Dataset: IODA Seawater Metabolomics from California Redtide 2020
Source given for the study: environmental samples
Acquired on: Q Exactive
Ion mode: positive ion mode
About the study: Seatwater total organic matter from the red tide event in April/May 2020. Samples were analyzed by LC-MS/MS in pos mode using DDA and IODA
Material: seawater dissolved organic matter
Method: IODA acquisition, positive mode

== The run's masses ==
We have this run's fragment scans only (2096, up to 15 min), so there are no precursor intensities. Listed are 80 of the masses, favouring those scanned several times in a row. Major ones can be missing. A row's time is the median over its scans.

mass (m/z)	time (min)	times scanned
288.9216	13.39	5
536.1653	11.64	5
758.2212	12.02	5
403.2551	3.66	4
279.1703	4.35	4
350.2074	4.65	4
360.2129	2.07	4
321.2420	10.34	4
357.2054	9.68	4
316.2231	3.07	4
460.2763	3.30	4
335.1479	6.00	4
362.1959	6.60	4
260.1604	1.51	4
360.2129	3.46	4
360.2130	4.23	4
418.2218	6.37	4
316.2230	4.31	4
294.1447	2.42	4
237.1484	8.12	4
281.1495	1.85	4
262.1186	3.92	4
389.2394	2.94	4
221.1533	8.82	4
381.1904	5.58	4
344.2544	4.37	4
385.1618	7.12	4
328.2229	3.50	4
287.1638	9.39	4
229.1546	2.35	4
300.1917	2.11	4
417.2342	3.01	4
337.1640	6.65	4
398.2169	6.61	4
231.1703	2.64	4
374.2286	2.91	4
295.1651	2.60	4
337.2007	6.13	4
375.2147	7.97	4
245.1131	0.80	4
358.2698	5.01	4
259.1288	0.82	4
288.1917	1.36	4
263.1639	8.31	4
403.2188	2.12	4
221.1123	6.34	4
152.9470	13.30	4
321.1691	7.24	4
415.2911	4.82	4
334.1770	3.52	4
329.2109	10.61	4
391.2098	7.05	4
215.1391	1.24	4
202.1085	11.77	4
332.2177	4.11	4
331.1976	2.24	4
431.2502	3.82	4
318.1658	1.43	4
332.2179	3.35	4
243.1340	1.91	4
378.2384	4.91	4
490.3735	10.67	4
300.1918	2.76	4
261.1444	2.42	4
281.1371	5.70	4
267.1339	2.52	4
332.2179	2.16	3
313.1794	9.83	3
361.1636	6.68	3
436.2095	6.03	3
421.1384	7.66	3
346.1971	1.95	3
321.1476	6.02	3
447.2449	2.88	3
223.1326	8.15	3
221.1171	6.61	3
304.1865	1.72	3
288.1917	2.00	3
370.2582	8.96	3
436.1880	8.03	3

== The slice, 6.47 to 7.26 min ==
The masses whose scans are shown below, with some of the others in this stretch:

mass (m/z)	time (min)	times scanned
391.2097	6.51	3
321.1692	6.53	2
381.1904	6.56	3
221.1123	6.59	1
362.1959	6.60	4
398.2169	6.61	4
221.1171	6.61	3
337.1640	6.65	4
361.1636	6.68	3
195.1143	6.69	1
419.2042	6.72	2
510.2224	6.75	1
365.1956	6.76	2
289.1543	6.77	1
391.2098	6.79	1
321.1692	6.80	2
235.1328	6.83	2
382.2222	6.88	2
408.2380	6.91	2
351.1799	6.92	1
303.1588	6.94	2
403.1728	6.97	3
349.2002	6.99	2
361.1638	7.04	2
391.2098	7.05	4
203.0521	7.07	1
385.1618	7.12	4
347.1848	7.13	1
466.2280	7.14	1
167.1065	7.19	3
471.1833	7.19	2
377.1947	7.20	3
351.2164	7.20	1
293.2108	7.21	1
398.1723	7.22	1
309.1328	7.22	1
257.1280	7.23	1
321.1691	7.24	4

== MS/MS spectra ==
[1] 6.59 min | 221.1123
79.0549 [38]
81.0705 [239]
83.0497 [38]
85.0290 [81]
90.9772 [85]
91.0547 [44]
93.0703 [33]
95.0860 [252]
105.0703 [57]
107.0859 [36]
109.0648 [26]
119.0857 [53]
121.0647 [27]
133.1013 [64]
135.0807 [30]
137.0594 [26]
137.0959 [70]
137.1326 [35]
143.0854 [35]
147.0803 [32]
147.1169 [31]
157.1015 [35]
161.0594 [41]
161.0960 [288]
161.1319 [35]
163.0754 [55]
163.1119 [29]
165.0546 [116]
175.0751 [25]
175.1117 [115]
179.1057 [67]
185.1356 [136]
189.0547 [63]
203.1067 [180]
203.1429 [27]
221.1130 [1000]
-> Neutral losses: HCl to 185.1356. Low-mass fragments fit 157.1015 C12H13+, 147.1169 C11H15+, 143.0854 C11H11+, 133.1013 C10H13+, 119.0857 C9H11+, 107.0859 C8H11+, 105.0703 C8H9+, 95.0860 C7H11+, 93.0703 C7H9+, 91.0547 C7H7+, 85.0290 C4H5O2+, 83.0497 C5H7O+, 81.0705 C6H9+, 79.0549 C6H7+. Possible markers: 91.0547 (benzyl or tropylium).

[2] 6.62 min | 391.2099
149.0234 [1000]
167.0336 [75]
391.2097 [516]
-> Best ion formula, uncertain: C22H31O6+. A better scan would help confirm this. (p = 0.74).
Annotated peaks:
149.0234: C8H5O3+
167.0336: C8H7O4+
391.2097: C22H31O6+ (precursor)

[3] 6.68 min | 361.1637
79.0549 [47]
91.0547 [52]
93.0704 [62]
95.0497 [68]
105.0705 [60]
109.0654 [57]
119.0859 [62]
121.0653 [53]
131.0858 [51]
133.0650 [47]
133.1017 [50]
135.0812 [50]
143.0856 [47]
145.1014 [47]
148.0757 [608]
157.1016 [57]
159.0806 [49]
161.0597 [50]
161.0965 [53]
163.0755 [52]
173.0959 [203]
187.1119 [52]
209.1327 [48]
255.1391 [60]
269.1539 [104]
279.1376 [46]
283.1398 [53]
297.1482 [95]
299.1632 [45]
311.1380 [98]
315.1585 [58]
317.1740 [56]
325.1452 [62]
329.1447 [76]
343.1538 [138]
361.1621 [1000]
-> Neutral losses: H2O to 343.1538, CH2O2 + H2O to 297.1482. Low-mass fragments fit 157.1016 C12H13+, 145.1014 C11H13+, 143.0856 C11H11+, 135.0812 C9H11O+, 133.1017 C10H13+, 131.0858 C10H11+, 121.0653 C8H9O+, 119.0859 C9H11+, 109.0654 C7H9O+, 105.0705 C8H9+, 95.0497 C6H7O+, 93.0704 C7H9+, 91.0547 C7H7+, 79.0549 C6H7+.

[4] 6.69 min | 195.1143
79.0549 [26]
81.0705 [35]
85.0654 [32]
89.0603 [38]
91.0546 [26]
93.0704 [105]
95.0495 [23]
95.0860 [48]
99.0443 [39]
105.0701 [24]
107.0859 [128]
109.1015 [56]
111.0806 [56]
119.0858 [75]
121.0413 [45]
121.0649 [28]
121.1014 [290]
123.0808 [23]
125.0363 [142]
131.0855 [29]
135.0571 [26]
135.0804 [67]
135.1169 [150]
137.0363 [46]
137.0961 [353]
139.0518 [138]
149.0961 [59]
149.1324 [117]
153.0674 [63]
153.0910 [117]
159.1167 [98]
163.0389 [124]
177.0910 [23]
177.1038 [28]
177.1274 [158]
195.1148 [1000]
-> Composition C8H20O3P+; not identified further.

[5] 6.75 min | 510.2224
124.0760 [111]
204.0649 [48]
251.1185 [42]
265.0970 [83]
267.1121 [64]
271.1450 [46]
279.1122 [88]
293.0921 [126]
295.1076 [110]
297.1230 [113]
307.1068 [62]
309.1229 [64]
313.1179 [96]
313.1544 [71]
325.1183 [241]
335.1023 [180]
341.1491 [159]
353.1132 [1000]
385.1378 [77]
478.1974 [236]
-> Ranked ion formulas (unconfirmed): C23H38NNaO8P+ 0.52. The first would be C23H38NO8P as [M+Na]+. If C23H38NNaO8P+: assigned product ions: 478.1974 C22H34NNaO7P+, 385.1378 C16H27NaO7P+, 353.1132 C15H23NaO6P+, 341.1491 C15H27NaO5P+, 335.1023 C15H21NaO5P+, 325.1183 C14H23NaO5P+, 313.1544 C14H27NaO4P+, 313.1179 C13H23NaO5P+, 309.1229 C14H23NaO4P+, 307.1068 C14H21NaO4P+, 297.1230 C13H23NaO4P+, 295.1076 C13H21NaO4P+, 293.0921 C13H19NaO4P+, 279.1122 C13H21NaO3P+, 267.1121 C12H21NaO3P+, 265.0970 C12H19NaO3P+, 204.0649 C11H10NO3+, 124.0760 C7H10NO+. Neutral losses: CH4O to 478.1974.

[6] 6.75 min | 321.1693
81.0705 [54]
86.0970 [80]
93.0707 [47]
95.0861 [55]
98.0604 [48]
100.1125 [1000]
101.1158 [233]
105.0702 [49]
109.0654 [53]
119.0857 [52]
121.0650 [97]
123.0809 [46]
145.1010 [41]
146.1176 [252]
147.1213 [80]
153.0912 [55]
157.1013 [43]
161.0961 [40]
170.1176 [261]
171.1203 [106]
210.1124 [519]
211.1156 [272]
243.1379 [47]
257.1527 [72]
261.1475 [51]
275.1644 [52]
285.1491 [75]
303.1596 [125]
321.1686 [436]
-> Composition C18H25O5+; not identified further. A better scan would help confirm this. Much of the strong signal is not assigned to this ion.

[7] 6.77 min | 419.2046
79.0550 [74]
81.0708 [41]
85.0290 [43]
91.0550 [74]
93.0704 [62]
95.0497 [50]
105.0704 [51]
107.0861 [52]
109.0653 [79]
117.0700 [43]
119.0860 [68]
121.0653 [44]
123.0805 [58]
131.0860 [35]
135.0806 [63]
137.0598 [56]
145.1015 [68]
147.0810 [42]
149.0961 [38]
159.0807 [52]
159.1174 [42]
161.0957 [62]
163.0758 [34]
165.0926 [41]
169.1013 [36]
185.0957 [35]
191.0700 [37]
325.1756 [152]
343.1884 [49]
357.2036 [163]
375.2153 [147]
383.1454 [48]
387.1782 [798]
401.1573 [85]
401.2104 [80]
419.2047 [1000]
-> C21H32NaO7+; most likely C21H32O7 as [M+Na]+. No structure assigned. (p = 0.79).
Annotated peaks:
79.0550: C6H7+
81.0708: C6H9+
85.0290: C4H5O2+
91.0550: C7H7+
93.0704: C7H9+
95.0497: C6H7O+
105.0704: C8H9+
107.0861: C8H11+
109.0653: C7H9O+
117.0700: C9H9+
119.0860: C9H11+
121.0653: C8H9O+
123.0805: C8H11O+
131.0860: C10H11+
135.0806: C9H11O+
137.0598: C8H9O2+
145.1015: C11H13+
147.0810: C10H11O+
149.0961: C10H13O+
159.0807: C11H11O+
159.1174: C12H15+
161.0957: C11H13O+
163.0758: C10H11O2+
169.1013: C13H13+
185.0957: C13H13O+
191.0700: C11H11O3+
343.1884: C19H28NaO4+ loss of C2H4O3
357.2036: C20H30NaO4+ loss of CH2O3
375.2153: C20H32NaO5+ loss of CO2
387.1782: C20H28NaO6+ loss of CH4O
419.2047: C21H32NaO7+ (precursor)

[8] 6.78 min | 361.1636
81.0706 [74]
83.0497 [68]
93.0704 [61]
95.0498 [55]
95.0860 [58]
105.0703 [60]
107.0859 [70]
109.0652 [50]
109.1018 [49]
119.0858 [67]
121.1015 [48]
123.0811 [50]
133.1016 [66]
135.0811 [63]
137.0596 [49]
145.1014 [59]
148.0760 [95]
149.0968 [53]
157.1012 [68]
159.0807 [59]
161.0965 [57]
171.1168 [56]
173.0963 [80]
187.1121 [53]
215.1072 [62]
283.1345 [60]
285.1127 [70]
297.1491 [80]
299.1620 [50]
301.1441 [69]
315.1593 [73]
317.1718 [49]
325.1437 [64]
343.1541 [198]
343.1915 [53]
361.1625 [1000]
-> Neutral losses: H2O to 343.1541, CH2O2 to 315.1593, C2H4O2 to 301.1441, CH2O2 + H2O to 297.1491. Low-mass fragments fit 171.1168 C13H15+, 157.1012 C12H13+, 149.0968 C10H13O+, 145.1014 C11H13+, 135.0811 C9H11O+, 133.1016 C10H13+, 123.0811 C8H11O+, 121.1015 C9H13+, 119.0858 C9H11+, 109.1018 C8H13+, 109.0652 C7H9O+, 107.0859 C8H11+, 105.0703 C8H9+, 95.0860 C7H11+, 95.0498 C6H7O+, 93.0704 C7H9+, 83.0497 C5H7O+, 81.0706 C6H9+.

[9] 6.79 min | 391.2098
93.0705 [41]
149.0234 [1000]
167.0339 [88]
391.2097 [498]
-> Best ion formula, uncertain: C22H31O6+. A better scan would help confirm this. (p = 0.74).
Annotated peaks:
93.0705: C7H9+
149.0234: C8H5O3+
167.0339: C8H7O4+
391.2097: C22H31O6+ (precursor)

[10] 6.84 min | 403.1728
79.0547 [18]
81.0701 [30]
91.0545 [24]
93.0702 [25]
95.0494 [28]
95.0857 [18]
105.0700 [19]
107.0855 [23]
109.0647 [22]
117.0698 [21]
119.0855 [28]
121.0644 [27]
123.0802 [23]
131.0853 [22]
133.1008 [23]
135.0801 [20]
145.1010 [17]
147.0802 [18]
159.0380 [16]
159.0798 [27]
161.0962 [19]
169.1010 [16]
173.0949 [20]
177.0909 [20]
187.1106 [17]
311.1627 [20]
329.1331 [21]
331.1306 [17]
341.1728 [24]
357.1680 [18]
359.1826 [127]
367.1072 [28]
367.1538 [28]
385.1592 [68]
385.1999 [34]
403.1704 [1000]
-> Neutral losses: CO2 to 359.1826, CH2O2 to 357.1680. Low-mass fragments fit 169.1010 C13H13+, 145.1010 C11H13+, 133.1008 C10H13+, 131.0853 C10H11+, 119.0855 C9H11+, 117.0698 C9H9+, 109.0647 C7H9O+, 107.0855 C8H11+, 105.0700 C8H9+, 95.0857 C7H11+, 95.0494 C6H7O+, 93.0702 C7H9+, 91.0545 C7H7+, 81.0701 C6H9+, 79.0547 C6H7+. Possible markers: 91.0545 (benzyl or tropylium).

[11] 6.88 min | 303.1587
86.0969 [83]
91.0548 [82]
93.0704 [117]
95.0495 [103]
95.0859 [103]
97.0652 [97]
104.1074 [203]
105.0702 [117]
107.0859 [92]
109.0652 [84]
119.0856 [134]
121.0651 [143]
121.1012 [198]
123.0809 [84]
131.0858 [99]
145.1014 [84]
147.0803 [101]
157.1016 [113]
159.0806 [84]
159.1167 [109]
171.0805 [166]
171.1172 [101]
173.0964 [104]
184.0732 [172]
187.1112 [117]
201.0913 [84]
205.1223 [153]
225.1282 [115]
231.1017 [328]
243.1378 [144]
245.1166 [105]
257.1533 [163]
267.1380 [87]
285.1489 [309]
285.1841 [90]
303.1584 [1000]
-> Neutral losses: H2O to 285.1489, CH2O2 to 257.1533, C2H4O2 to 243.1378, C6H10O4 to 157.1016. Low-mass fragments fit 171.1172 C13H15+, 159.1167 C12H15+, 157.1016 C12H13+, 145.1014 C11H13+, 131.0858 C10H11+, 123.0809 C8H11O+, 121.1012 C9H13+, 121.0651 C8H9O+, 119.0856 C9H11+, 109.0652 C7H9O+, 107.0859 C8H11+, 105.0702 C8H9+, 104.1074 C5H14NO+, 97.0652 C6H9O+, 95.0859 C7H11+, 95.0495 C6H7O+, 93.0704 C7H9+, 91.0548 C7H7+, 86.0969 C5H12N+. Possible markers: 104.1074 (choline), 91.0548 (benzyl or tropylium).

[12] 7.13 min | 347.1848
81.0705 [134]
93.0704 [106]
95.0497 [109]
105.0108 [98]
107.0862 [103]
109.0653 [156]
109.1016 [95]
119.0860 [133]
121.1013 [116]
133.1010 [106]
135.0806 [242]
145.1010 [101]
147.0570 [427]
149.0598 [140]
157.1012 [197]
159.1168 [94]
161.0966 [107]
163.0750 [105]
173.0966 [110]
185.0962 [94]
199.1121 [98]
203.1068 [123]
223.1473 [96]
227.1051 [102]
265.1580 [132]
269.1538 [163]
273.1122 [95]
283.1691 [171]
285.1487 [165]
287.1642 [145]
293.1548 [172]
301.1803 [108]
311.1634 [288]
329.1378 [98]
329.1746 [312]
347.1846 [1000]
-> Composition C20H27O5+; not identified further. (p = 1.00).
Annotated peaks:
81.0705: C6H9+
93.0704: C7H9+
95.0497: C6H7O+
107.0862: C8H11+
109.0653: C7H9O+
109.1016: C8H13+
119.0860: C9H11+
121.1013: C9H13+
133.1010: C10H13+
135.0806: C9H11O+
145.1010: C11H13+
157.1012: C12H13+
159.1168: C12H15+
161.0966: C11H13O+
163.0750: C10H11O2+
173.0966: C12H13O+
185.0962: C13H13O+
199.1121: C14H15O+
203.1068: C13H15O2+
223.1473: C17H19+
265.1580: C19H21O+
269.1538: C18H21O2+ loss of C2H6O3
273.1122: C16H17O4+ loss of C4H10O
283.1691: C19H23O2+ loss of CH2O2 + H2O
285.1487: C18H21O3+ loss of C2H6O2
287.1642: C18H23O3+ loss of C2H4O2
293.1548: C20H21O2+ loss of 3 H2O
301.1803: C19H25O3+ loss of CH2O2
311.1634: C20H23O3+ loss of 2 H2O
329.1746: C20H25O4+ loss of H2O
347.1846: C20H27O5+ (precursor)

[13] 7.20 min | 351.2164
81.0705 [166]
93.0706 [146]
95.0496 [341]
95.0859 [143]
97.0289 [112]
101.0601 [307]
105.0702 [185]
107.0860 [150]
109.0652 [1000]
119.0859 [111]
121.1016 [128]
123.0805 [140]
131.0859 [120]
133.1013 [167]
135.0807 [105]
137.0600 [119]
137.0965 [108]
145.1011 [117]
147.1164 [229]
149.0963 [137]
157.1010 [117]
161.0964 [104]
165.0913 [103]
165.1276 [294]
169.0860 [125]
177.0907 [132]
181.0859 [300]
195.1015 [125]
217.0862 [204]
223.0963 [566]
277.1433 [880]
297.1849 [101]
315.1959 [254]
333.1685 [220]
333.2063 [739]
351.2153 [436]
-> Composition C20H31O5+; not identified further. (p = 1.00).
Annotated peaks:
81.0705: C6H9+
93.0706: C7H9+
95.0496: C6H7O+
95.0859: C7H11+
97.0289: C5H5O2+
101.0601: C5H9O2+
105.0702: C8H9+
107.0860: C8H11+
109.0652: C7H9O+
119.0859: C9H11+
121.1016: C9H13+
123.0805: C8H11O+
131.0859: C10H11+
133.1013: C10H13+
135.0807: C9H11O+
137.0600: C8H9O2+
137.0965: C9H13O+
145.1011: C11H13+
147.1164: C11H15+
149.0963: C10H13O+
157.1010: C12H13+
161.0964: C11H13O+
165.0913: C10H13O2+
165.1276: C11H17O+
169.0860: C9H13O3+
177.0907: C11H13O2+
181.0859: C10H13O3+
195.1015: C11H15O3+
223.0963: C12H15O4+
277.1433: C16H21O4+ loss of C4H10O
297.1849: C20H25O2+ loss of 3 H2O
315.1959: C20H27O3+ loss of 2 H2O
333.2063: C20H29O4+ loss of H2O
351.2153: C20H31O5+ (precursor)

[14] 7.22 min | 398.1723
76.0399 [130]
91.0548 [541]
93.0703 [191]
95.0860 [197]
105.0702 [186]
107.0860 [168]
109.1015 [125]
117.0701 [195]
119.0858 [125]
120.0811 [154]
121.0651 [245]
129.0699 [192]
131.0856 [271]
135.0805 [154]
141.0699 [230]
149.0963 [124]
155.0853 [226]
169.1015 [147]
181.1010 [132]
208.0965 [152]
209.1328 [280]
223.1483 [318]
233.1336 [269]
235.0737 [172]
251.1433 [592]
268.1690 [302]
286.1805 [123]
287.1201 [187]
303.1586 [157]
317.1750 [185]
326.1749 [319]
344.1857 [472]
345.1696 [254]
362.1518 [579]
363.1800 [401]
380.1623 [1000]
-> C20H29ClNO5+; most likely C20H28ClNO5 as [M+H]+. No structure assigned. (p = 0.70).
Annotated peaks:
76.0399: C2H6NO2+
91.0548: C7H7+
93.0703: C7H9+
95.0860: C7H11+
105.0702: C8H9+
107.0860: C8H11+
109.1015: C8H13+
117.0701: C9H9+
119.0858: C9H11+
120.0811: C8H10N+
121.0651: C8H9O+
129.0699: C10H9+
131.0856: C10H11+
135.0805: C9H11O+
141.0699: C11H9+
149.0963: C10H13O+
155.0853: C12H11+
169.1015: C13H13+
181.1010: C14H13+
208.0965: C11H14NO3+
209.1328: C16H17+
223.1483: C17H19+
233.1336: C18H17+
235.0737: C10H16ClO4+
251.1433: C18H19O+
268.1690: C18H22NO+
286.1805: C18H24NO2+
287.1201: C18H20ClO+
303.1586: C18H23O4+ loss of C2H6ClNO
317.1750: C19H25O4+ loss of CH4ClNO
326.1749: C20H24NO3+
344.1857: C20H26NO4+
345.1696: C17H28ClNO4+•
362.1518: C20H25ClNO3+ loss of 2 H2O
380.1623: C20H27ClNO4+ loss of H2O

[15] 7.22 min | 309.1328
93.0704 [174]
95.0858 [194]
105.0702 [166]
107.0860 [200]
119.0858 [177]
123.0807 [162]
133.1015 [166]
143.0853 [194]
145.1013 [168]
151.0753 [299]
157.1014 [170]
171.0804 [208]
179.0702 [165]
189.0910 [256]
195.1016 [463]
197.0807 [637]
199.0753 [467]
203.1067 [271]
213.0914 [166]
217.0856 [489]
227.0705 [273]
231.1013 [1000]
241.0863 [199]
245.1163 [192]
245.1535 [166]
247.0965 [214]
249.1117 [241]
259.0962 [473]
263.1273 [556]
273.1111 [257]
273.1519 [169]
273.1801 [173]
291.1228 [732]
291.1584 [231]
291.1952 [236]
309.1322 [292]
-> C16H21O6+; most likely C16H20O6 as [M+H]+. No structure assigned. (p = 0.82).
Annotated peaks:
93.0704: C7H9+
95.0858: C7H11+
105.0702: C8H9+
107.0860: C8H11+
119.0858: C9H11+
123.0807: C8H11O+
133.1015: C10H13+
143.0853: C11H11+
145.1013: C11H13+
151.0753: C9H11O2+
157.1014: C12H13+
171.0804: C12H11O+
179.0702: C10H11O3+
189.0910: C12H13O2+
195.1016: C11H15O3+
197.0807: C10H13O4+
199.0753: C13H11O2+
203.1067: C13H15O2+
213.0914: C14H13O2+
217.0856: C13H13O3+ loss of C3H8O3
227.0705: C14H11O3+
231.1013: C14H15O3+ loss of C2H6O3
241.0863: C15H13O3+
247.0965: C14H15O4+ loss of C2H6O2
249.1117: C14H17O4+ loss of C2H4O2
259.0962: C15H15O4+
263.1273: C15H19O4+ loss of CH2O2
291.1228: C16H19O5+ loss of H2O
309.1322: C16H21O6+ (precursor)

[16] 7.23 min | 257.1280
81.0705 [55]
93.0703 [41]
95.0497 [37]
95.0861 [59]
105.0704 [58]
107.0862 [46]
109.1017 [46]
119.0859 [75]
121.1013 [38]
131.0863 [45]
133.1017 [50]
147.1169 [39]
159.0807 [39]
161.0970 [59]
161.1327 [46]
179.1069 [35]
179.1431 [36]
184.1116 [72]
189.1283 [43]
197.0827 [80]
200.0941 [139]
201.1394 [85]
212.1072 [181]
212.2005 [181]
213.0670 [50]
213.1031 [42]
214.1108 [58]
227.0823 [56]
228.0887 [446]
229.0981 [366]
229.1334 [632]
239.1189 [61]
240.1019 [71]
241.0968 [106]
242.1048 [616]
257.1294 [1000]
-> Composition C15H17N2O2+; not identified further. (p = 1.00).
Annotated peaks:
81.0705: C6H9+
93.0703: C7H9+
95.0497: C6H7O+
95.0861: C7H11+
105.0704: C8H9+
107.0862: C8H11+
109.1017: C8H13+
119.0859: C9H11+
121.1013: C9H13+
131.0863: C10H11+
133.1017: C10H13+
147.1169: C11H15+
159.0807: C11H11O+ loss of C4H6N2O
161.0970: C11H13O+ loss of C4H4N2O
161.1327: C12H17+ loss of C3N2O2
179.1069: C11H15O2+ loss of C4H2N2
184.1116: C13H14N+ loss of C2H3NO2
189.1283: C13H17O+ loss of C2N2O
197.0827: C13H11NO+•
200.0941: C12H12N2O+•
201.1394: C13H17N2+ loss of C2O2
212.1072: C14H14NO+ loss of CH3NO
213.0670: C12H9N2O2+ loss of C3H8
213.1031: C13H13N2O+ loss of C2H4O
227.0823: C13H11N2O2+ loss of C2H6
228.0887: C13H12N2O2+•
229.0981: C13H13N2O2+ loss of C2H4
229.1334: C14H17N2O+ loss of CO
239.1189: C15H15N2O+ loss of H2O
240.1019: C15H14NO2+ loss of NH3
241.0968: C14H13N2O2+ loss of CH4
242.1048: C14H14N2O2+•
257.1294: C15H17N2O2+ (precursor)

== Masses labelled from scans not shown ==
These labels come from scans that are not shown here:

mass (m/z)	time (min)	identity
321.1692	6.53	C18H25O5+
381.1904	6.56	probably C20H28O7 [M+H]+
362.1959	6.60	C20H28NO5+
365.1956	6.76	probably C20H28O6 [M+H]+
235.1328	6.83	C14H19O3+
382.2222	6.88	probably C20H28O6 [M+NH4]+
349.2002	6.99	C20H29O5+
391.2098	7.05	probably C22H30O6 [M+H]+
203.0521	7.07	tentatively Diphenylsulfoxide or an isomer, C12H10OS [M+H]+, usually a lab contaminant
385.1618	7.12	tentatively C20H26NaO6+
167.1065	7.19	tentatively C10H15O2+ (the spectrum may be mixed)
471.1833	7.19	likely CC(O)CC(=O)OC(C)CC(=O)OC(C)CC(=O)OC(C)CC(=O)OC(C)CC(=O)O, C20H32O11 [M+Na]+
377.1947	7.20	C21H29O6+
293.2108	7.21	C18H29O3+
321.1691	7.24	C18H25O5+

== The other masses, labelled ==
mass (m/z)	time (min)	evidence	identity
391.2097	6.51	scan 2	tentatively C22H31O6+
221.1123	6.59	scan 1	unassigned
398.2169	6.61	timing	probably [M+NH4]+ of the molecule that gives 381.1904 (C20H28O7)
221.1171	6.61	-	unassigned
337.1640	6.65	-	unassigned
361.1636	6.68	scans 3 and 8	unassigned
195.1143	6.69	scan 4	probably C8H20O3P+
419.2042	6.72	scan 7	probably C21H32O7 [M+Na]+
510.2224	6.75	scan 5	unassigned
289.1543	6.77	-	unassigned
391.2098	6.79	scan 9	tentatively C22H31O6+
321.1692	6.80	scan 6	probably C18H25O5+ (the spectrum may be mixed)
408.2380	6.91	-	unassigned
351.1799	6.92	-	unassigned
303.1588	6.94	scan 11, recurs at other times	unassigned (perhaps background, or a peak's tail)
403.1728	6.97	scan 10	unassigned
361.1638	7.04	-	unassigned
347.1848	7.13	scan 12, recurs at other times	C20H27O5+ (perhaps background, or a peak's tail)
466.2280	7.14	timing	probably [M+NH4]+ of the molecule that gives 471.1833 (C20H32O11)
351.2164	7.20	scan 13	C20H31O5+
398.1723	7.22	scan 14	probably C20H28ClNO5 [M+H]+
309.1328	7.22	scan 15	probably C16H20O6 [M+H]+
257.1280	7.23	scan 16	C15H17N2O2+

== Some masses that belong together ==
- At 6.56 min, 2 masses probably come from one molecule, C20H28O7: 381.1904 [M+H]+ and 398.2169 [M+NH4]+.
- At 7.19 min, 2 masses probably come from one molecule, likely CC(O)CC(=O)OC(C)CC(=O)OC(C)CC(=O)OC(C)CC(=O)OC(C)CC(=O)O (C20H32O11): 471.1833 [M+Na]+ and 466.2280 [M+NH4]+.